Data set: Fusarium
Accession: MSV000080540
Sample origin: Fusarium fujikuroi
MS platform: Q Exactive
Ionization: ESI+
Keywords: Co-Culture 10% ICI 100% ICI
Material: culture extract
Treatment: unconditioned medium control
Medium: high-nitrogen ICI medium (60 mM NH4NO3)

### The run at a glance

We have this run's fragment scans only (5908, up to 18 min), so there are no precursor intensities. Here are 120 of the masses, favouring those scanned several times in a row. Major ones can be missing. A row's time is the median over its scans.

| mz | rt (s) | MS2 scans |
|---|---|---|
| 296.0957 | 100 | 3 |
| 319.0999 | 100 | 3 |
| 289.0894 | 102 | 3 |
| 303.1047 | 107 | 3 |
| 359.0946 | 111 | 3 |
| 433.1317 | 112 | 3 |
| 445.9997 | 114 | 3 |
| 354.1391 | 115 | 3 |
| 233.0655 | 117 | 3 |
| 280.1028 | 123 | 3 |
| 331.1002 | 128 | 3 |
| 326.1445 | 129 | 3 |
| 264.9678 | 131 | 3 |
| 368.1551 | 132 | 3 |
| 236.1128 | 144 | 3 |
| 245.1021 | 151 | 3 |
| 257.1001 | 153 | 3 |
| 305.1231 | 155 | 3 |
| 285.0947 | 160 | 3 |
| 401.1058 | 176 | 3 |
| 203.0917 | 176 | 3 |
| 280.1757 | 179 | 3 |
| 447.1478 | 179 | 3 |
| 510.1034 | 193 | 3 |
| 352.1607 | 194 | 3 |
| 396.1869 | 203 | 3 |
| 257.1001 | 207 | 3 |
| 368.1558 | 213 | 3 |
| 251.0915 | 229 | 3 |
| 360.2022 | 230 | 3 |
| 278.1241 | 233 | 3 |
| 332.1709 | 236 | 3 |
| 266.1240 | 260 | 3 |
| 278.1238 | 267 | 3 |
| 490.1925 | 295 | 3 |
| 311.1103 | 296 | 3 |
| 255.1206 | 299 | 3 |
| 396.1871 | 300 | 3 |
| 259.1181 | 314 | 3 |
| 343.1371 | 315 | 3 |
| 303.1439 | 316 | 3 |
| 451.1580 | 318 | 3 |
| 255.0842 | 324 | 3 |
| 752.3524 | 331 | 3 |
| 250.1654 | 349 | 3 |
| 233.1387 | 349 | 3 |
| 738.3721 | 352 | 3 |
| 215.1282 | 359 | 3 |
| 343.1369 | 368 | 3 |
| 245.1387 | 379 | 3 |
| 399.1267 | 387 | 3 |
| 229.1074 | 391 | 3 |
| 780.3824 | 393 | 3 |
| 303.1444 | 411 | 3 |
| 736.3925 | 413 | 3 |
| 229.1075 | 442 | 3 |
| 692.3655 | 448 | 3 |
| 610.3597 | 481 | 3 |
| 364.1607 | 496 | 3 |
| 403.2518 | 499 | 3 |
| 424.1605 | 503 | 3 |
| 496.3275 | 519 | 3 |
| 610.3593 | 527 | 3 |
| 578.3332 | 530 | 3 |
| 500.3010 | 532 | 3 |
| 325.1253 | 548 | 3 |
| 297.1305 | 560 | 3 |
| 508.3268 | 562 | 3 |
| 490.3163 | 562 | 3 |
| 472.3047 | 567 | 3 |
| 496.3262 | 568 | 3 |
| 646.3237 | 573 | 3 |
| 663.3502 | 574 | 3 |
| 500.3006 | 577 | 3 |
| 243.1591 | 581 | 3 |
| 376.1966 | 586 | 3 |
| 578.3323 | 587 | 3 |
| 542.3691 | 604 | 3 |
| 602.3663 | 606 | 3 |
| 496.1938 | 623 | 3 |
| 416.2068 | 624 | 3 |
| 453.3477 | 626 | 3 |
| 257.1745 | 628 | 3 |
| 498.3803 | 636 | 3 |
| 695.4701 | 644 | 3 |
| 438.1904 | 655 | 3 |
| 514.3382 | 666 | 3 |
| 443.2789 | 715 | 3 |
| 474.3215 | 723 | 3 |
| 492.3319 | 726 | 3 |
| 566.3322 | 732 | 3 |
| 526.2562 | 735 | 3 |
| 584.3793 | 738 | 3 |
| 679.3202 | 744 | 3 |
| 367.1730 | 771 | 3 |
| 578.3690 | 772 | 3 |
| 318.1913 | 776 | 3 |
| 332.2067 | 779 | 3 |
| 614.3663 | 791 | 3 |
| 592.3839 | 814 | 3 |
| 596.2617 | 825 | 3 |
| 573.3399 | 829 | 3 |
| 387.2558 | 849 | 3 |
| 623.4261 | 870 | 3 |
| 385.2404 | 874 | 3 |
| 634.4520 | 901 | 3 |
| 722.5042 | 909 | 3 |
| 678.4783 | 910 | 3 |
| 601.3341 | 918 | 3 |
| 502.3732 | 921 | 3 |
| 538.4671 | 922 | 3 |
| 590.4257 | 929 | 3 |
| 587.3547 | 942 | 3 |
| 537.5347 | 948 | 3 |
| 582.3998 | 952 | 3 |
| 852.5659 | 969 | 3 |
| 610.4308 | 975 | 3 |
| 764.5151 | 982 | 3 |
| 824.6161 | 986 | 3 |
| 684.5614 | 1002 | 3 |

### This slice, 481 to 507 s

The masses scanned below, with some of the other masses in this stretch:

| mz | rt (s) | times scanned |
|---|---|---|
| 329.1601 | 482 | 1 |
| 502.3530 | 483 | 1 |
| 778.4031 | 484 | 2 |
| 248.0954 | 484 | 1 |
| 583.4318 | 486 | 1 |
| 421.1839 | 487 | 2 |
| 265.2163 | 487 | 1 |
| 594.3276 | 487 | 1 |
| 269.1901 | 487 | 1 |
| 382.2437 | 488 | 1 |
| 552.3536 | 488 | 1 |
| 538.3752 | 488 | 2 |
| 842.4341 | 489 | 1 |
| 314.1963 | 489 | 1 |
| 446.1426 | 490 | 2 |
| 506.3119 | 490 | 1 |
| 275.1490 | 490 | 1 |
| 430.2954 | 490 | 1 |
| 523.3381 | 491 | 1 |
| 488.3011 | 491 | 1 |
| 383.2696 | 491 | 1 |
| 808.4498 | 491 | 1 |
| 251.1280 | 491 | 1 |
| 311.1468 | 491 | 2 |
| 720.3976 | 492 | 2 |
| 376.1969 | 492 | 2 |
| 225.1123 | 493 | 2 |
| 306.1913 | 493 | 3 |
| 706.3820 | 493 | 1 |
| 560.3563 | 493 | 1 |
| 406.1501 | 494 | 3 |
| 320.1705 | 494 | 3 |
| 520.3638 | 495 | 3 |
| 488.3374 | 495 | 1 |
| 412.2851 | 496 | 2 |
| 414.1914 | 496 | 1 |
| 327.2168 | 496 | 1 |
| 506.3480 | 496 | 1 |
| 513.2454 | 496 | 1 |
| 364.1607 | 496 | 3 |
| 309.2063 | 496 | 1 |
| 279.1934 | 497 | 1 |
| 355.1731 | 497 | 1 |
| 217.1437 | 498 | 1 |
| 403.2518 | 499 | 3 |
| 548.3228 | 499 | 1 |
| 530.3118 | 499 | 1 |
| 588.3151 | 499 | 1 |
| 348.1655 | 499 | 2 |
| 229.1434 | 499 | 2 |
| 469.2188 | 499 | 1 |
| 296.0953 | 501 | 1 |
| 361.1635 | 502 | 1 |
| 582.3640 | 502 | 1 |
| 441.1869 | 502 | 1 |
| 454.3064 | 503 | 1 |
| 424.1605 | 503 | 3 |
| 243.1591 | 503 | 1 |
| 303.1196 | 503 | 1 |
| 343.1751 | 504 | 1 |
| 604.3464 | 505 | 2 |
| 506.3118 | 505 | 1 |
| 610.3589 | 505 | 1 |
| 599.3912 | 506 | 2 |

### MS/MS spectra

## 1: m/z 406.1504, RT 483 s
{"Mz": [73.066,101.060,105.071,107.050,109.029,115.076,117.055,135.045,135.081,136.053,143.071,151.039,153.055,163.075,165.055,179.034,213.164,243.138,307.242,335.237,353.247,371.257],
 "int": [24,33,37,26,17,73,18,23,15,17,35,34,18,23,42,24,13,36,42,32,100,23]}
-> Best ion formula, uncertain: C20H24NO8+. A better scan would help confirm this.

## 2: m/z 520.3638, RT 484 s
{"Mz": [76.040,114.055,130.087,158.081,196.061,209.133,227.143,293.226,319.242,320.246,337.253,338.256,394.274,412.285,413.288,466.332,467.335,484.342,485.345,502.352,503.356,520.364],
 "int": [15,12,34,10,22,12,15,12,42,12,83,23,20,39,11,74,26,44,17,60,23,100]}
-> Best ion formula, uncertain: C30H50NO6+. Another ion of the same compound would help confirm this.

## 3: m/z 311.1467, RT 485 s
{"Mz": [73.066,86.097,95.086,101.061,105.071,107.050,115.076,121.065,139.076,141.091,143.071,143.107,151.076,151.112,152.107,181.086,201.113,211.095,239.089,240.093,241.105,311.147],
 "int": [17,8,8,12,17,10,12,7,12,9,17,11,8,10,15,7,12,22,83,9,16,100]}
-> C14H24NaO6+; most likely C14H24O6 as [M+Na]+. No structure assigned.

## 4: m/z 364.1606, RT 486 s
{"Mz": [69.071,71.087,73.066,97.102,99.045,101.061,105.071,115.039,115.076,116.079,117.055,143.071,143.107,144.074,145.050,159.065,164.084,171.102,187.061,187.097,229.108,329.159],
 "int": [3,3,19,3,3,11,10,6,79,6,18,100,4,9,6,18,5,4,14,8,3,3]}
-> Low-mass fragments fit 117.055 C5H9O3+, 115.076 C6H11O2+, 105.071 C8H9+, 101.061 C5H9O2+, 73.066 C4H9O+. Tentative formulas, best first: C15H26NO9+, score 0.85; C16H30NO4S2+, score 0.09. Top candidate: [M+NH4]+ of C15H22O9.

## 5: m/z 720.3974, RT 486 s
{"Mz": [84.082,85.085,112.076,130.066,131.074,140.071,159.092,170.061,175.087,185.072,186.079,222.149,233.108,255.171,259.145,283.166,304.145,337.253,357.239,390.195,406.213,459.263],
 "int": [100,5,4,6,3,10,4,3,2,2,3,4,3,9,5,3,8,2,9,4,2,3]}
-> Low-mass fragments fit 130.066 C9H8N+, 84.082 C5H10N+. Commonly read as 84.082 (lysine or pipecolate immonium), though other structures fit.

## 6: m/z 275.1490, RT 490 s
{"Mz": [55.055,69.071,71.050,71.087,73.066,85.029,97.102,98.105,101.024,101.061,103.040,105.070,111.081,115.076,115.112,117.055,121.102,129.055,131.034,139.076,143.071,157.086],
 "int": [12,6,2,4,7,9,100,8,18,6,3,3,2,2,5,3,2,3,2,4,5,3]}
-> C13H23O6+; most likely C13H22O6 as [M+H]+. No structure assigned.

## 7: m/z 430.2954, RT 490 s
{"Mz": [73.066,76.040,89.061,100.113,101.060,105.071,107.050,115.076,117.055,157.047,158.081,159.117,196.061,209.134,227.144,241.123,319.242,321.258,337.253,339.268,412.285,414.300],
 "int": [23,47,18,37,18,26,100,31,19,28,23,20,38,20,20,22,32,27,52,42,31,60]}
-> Ion formula C26H40NO4+; adduct and structure open.

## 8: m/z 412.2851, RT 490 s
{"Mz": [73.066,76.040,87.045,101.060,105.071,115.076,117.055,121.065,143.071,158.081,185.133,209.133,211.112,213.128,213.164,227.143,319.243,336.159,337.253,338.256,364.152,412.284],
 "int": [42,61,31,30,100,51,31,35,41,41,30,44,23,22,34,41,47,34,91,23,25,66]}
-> Ion formula C26H38NO3+; adduct and structure open. May be an in-source fragment.

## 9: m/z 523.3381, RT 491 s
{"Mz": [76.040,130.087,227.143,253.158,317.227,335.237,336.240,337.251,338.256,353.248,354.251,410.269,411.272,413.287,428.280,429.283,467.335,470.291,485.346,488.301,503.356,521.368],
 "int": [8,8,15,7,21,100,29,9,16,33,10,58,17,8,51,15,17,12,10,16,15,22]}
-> C28H47N2O7+; most likely C28H43NO7 as [M+NH4]+. No structure assigned.

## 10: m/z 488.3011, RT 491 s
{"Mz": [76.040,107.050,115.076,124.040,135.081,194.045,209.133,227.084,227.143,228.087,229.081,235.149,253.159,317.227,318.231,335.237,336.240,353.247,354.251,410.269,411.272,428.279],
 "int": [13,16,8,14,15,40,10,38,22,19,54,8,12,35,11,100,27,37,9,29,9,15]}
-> Comes out with scan 9, and the two masses fit one molecule, C28H43NO7, as [M+NH4]+ there and [M+H-H2O]+ here. Going by this scan only: Low-mass fragments fit 124.040 C6H6NO2+, 115.076 C6H11O2+, 107.050 C7H7O+, 76.040 C2H6NO2+.

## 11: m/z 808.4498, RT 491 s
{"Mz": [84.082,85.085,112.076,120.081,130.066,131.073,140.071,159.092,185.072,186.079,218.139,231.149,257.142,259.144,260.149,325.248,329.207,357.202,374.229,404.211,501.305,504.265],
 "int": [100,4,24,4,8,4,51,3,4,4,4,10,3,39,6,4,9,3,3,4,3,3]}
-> Low-mass fragments fit 130.066 C9H8N+, 112.076 C6H10NO+, 84.082 C5H10N+. Commonly read as 84.082 (lysine or pipecolate immonium), though other structures fit.

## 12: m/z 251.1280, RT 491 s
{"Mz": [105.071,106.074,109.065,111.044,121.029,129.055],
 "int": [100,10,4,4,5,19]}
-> C14H19O4+; most likely C14H18O4 as [M+H]+. No structure assigned.
Chance of each structure for C14H18O4 [M+H]+:
  6-oxo-6-(2-phenylethoxy)hexanoic acid, O=C(O)CCCCC(=O)OCCc1ccccc1 (in silico), p=0.10
  phenethyl 5-hydroxy-4-oxohexanoate, CC(O)C(=O)CCC(=O)OCCc1ccccc1, p=0.06
  something else, p=0.84

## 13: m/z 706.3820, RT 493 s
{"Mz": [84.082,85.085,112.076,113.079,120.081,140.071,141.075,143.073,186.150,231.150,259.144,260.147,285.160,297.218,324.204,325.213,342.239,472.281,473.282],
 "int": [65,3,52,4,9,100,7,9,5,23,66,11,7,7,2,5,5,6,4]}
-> Low-mass fragments fit 120.081 C8H10N+, 112.076 C6H10NO+, 84.082 C5H10N+. Commonly read as 84.082 (lysine or pipecolate immonium), though other structures fit.

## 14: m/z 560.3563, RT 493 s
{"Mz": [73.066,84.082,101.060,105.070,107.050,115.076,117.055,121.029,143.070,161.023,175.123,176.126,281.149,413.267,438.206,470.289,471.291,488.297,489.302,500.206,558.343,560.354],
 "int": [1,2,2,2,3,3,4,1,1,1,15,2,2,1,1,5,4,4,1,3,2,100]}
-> Low-mass fragments fit 117.055 C5H9O3+, 115.076 C6H11O2+, 107.050 C7H7O+, 105.070 C8H9+, 84.082 C5H10N+.

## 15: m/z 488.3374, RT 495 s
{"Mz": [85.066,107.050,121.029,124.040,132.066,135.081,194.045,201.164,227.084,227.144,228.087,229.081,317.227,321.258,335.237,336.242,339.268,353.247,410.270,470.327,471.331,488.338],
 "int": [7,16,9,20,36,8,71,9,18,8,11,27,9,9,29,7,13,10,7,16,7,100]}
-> Ion formula C29H46NO5+; adduct and structure open. Another ion of the same compound would help confirm this.

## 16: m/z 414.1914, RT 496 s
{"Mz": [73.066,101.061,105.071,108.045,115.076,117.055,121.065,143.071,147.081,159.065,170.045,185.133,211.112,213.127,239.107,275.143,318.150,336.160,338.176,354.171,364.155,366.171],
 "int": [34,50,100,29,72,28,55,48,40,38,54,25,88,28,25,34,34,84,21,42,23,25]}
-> C23H28NO6+; most likely C23H27NO6 as [M+H]+. No structure assigned.

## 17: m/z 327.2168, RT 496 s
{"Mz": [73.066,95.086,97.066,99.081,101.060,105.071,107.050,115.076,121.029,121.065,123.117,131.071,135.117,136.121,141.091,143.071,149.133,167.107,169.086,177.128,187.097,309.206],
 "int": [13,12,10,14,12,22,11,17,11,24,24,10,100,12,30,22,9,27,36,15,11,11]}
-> Ion formula C18H31O5+; adduct and structure open.

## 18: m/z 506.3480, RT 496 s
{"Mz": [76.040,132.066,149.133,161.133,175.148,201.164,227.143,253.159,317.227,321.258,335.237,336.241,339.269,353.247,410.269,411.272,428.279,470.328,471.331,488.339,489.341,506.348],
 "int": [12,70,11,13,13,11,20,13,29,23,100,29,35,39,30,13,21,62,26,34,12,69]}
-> Neutral losses: H2O to 488.339, 2 H2O to 470.328. C29H48NO6+; most likely C29H47NO6 as [M+H]+. No structure assigned. Likely class: Steroids and steroid derivatives.

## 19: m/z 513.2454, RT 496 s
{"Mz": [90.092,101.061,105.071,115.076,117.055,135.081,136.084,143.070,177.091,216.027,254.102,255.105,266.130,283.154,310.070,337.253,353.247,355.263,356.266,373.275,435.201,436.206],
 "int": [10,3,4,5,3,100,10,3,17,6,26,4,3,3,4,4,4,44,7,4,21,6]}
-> Neutral losses: C6H6 to 435.201. Low-mass fragments fit 90.092 C4H12NO+. Tentative formulas, best first: C25H41N2O5S2+, score 0.11.

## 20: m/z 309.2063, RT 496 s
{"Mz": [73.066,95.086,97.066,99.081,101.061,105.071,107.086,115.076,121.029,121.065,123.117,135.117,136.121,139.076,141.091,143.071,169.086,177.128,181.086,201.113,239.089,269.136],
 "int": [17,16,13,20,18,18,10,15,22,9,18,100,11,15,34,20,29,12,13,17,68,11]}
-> Ion formula C18H29O4+; adduct and structure open. Another ion of the same compound would help confirm this.

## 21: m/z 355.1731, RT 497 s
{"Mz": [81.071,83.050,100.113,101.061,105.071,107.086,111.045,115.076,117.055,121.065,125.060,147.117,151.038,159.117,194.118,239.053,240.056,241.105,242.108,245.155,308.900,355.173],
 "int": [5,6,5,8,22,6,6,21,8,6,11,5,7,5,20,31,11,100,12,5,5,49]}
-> C16H28NaO7+; most likely C16H28O7 as [M+Na]+. No structure assigned.

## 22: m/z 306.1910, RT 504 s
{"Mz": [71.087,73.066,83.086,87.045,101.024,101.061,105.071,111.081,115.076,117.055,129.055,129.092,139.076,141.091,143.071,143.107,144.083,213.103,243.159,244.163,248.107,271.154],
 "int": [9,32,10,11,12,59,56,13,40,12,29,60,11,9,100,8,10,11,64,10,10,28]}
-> C14H28NO6+; most likely C14H24O6 as [M+NH4]+. No structure assigned.

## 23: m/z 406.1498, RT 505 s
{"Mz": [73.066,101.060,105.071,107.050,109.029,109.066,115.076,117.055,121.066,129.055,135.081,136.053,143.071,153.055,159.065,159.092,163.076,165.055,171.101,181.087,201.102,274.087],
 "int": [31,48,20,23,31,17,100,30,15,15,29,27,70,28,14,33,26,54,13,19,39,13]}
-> Low-mass fragments fit 159.092 C10H11N2+, 117.055 C5H9O3+, 109.029 C6H5O2+, 101.060 C5H9O2+, 73.066 C4H9O+. Commonly read as 159.092 (tryptophan immonium), though other structures fit.

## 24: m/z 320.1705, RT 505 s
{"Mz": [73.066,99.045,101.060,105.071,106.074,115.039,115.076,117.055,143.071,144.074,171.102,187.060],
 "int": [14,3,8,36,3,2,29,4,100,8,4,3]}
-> C14H26NO7+; most likely C14H22O7 as [M+NH4]+. No structure assigned.

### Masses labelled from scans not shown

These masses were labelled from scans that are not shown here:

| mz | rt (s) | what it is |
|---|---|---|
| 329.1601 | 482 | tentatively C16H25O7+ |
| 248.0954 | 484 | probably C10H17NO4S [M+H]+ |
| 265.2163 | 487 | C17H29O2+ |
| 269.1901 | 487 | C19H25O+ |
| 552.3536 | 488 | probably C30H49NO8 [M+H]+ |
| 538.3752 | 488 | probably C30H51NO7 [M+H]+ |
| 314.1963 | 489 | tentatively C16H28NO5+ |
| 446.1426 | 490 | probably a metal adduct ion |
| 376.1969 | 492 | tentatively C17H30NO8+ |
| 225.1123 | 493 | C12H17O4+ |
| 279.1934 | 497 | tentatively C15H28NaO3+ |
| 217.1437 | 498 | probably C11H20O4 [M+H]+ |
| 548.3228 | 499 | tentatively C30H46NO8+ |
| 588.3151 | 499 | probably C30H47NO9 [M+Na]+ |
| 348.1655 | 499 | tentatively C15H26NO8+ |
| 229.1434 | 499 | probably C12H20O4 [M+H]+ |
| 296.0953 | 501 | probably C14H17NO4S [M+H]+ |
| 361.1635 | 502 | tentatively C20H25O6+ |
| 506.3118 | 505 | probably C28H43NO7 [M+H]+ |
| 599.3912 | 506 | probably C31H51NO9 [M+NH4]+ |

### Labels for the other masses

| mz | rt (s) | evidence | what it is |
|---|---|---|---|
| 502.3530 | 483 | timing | probably [M+H-2H2O]+ of the molecule that gives 538.3752 (C30H51NO7) |
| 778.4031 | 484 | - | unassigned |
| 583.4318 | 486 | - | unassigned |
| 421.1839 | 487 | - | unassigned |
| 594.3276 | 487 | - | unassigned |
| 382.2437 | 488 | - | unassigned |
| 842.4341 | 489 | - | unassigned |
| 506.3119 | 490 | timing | probably [M+H]+ of the molecule that gives 523.3381 (C28H43NO7) |
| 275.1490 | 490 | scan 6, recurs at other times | probably C13H22O6 [M+H]+ (perhaps background, or a peak's tail) |
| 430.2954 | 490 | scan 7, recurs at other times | C26H40NO4+ (perhaps background, or a peak's tail) |
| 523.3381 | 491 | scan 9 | probably C28H43NO7 [M+NH4]+ |
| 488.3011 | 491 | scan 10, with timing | probably [M+H-H2O]+ of the molecule that gives 523.3381 (C28H43NO7) |
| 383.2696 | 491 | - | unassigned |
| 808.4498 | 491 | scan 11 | unassigned |
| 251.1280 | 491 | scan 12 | probably C14H18O4 [M+H]+ |
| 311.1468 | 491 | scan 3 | probably C14H24O6 [M+Na]+ |
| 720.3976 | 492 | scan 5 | unassigned |
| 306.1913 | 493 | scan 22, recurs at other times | probably C14H24O6 [M+NH4]+ (perhaps background, or a peak's tail) |
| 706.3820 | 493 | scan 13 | unassigned |
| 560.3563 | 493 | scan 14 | unassigned |
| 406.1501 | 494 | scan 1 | tentatively C20H24NO8+ |
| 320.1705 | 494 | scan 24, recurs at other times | probably C14H22O7 [M+NH4]+ (perhaps background, or a peak's tail) |
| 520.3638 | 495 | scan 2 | tentatively C30H50NO6+ |
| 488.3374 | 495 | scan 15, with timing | probably [M+H-H2O]+ of the molecule that gives 506.3480 (C29H47NO6) |
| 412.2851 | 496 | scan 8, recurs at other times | probably C26H38NO3+ (perhaps background, or a peak's tail) |
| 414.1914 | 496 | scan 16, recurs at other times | probably C23H27NO6 [M+H]+ (perhaps background, or a peak's tail) |
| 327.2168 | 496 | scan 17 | C18H31O5+ |
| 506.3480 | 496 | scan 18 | probably C29H47NO6 [M+H]+ |
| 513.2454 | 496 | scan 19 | unassigned |
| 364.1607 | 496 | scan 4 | unassigned |
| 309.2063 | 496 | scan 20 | probably C18H29O4+ |
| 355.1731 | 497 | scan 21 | probably C16H28O7 [M+Na]+ |
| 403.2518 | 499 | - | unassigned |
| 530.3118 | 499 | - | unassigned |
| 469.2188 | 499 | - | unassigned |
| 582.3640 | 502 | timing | probably [M+H]+ of the molecule that gives 599.3912 (C31H51NO9) |
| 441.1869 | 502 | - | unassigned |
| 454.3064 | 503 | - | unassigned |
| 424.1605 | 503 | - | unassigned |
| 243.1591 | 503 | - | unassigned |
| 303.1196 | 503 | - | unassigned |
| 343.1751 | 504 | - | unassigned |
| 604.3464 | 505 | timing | probably [M+Na]+ of the molecule that gives 599.3912 (C31H51NO9) |
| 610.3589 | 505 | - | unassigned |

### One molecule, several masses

- At 488 s, 2 masses probably come from one molecule, C30H51NO7: 538.3752 [M+H]+ and 502.3530 [M+H-2H2O]+.
- At 491 s, 3 masses probably come from one molecule, C28H43NO7: 523.3381 [M+NH4]+, 506.3119 [M+H]+ and 488.3011 [M+H-H2O]+.
- At 496 s, 2 masses probably come from one molecule, C29H47NO6: 506.3480 [M+H]+ and 488.3374 [M+H-H2O]+.
- At 506 s, 3 masses probably come from one molecule, C31H51NO9: 599.3912 [M+NH4]+, 582.3640 [M+H]+ and 604.3464 [M+Na]+.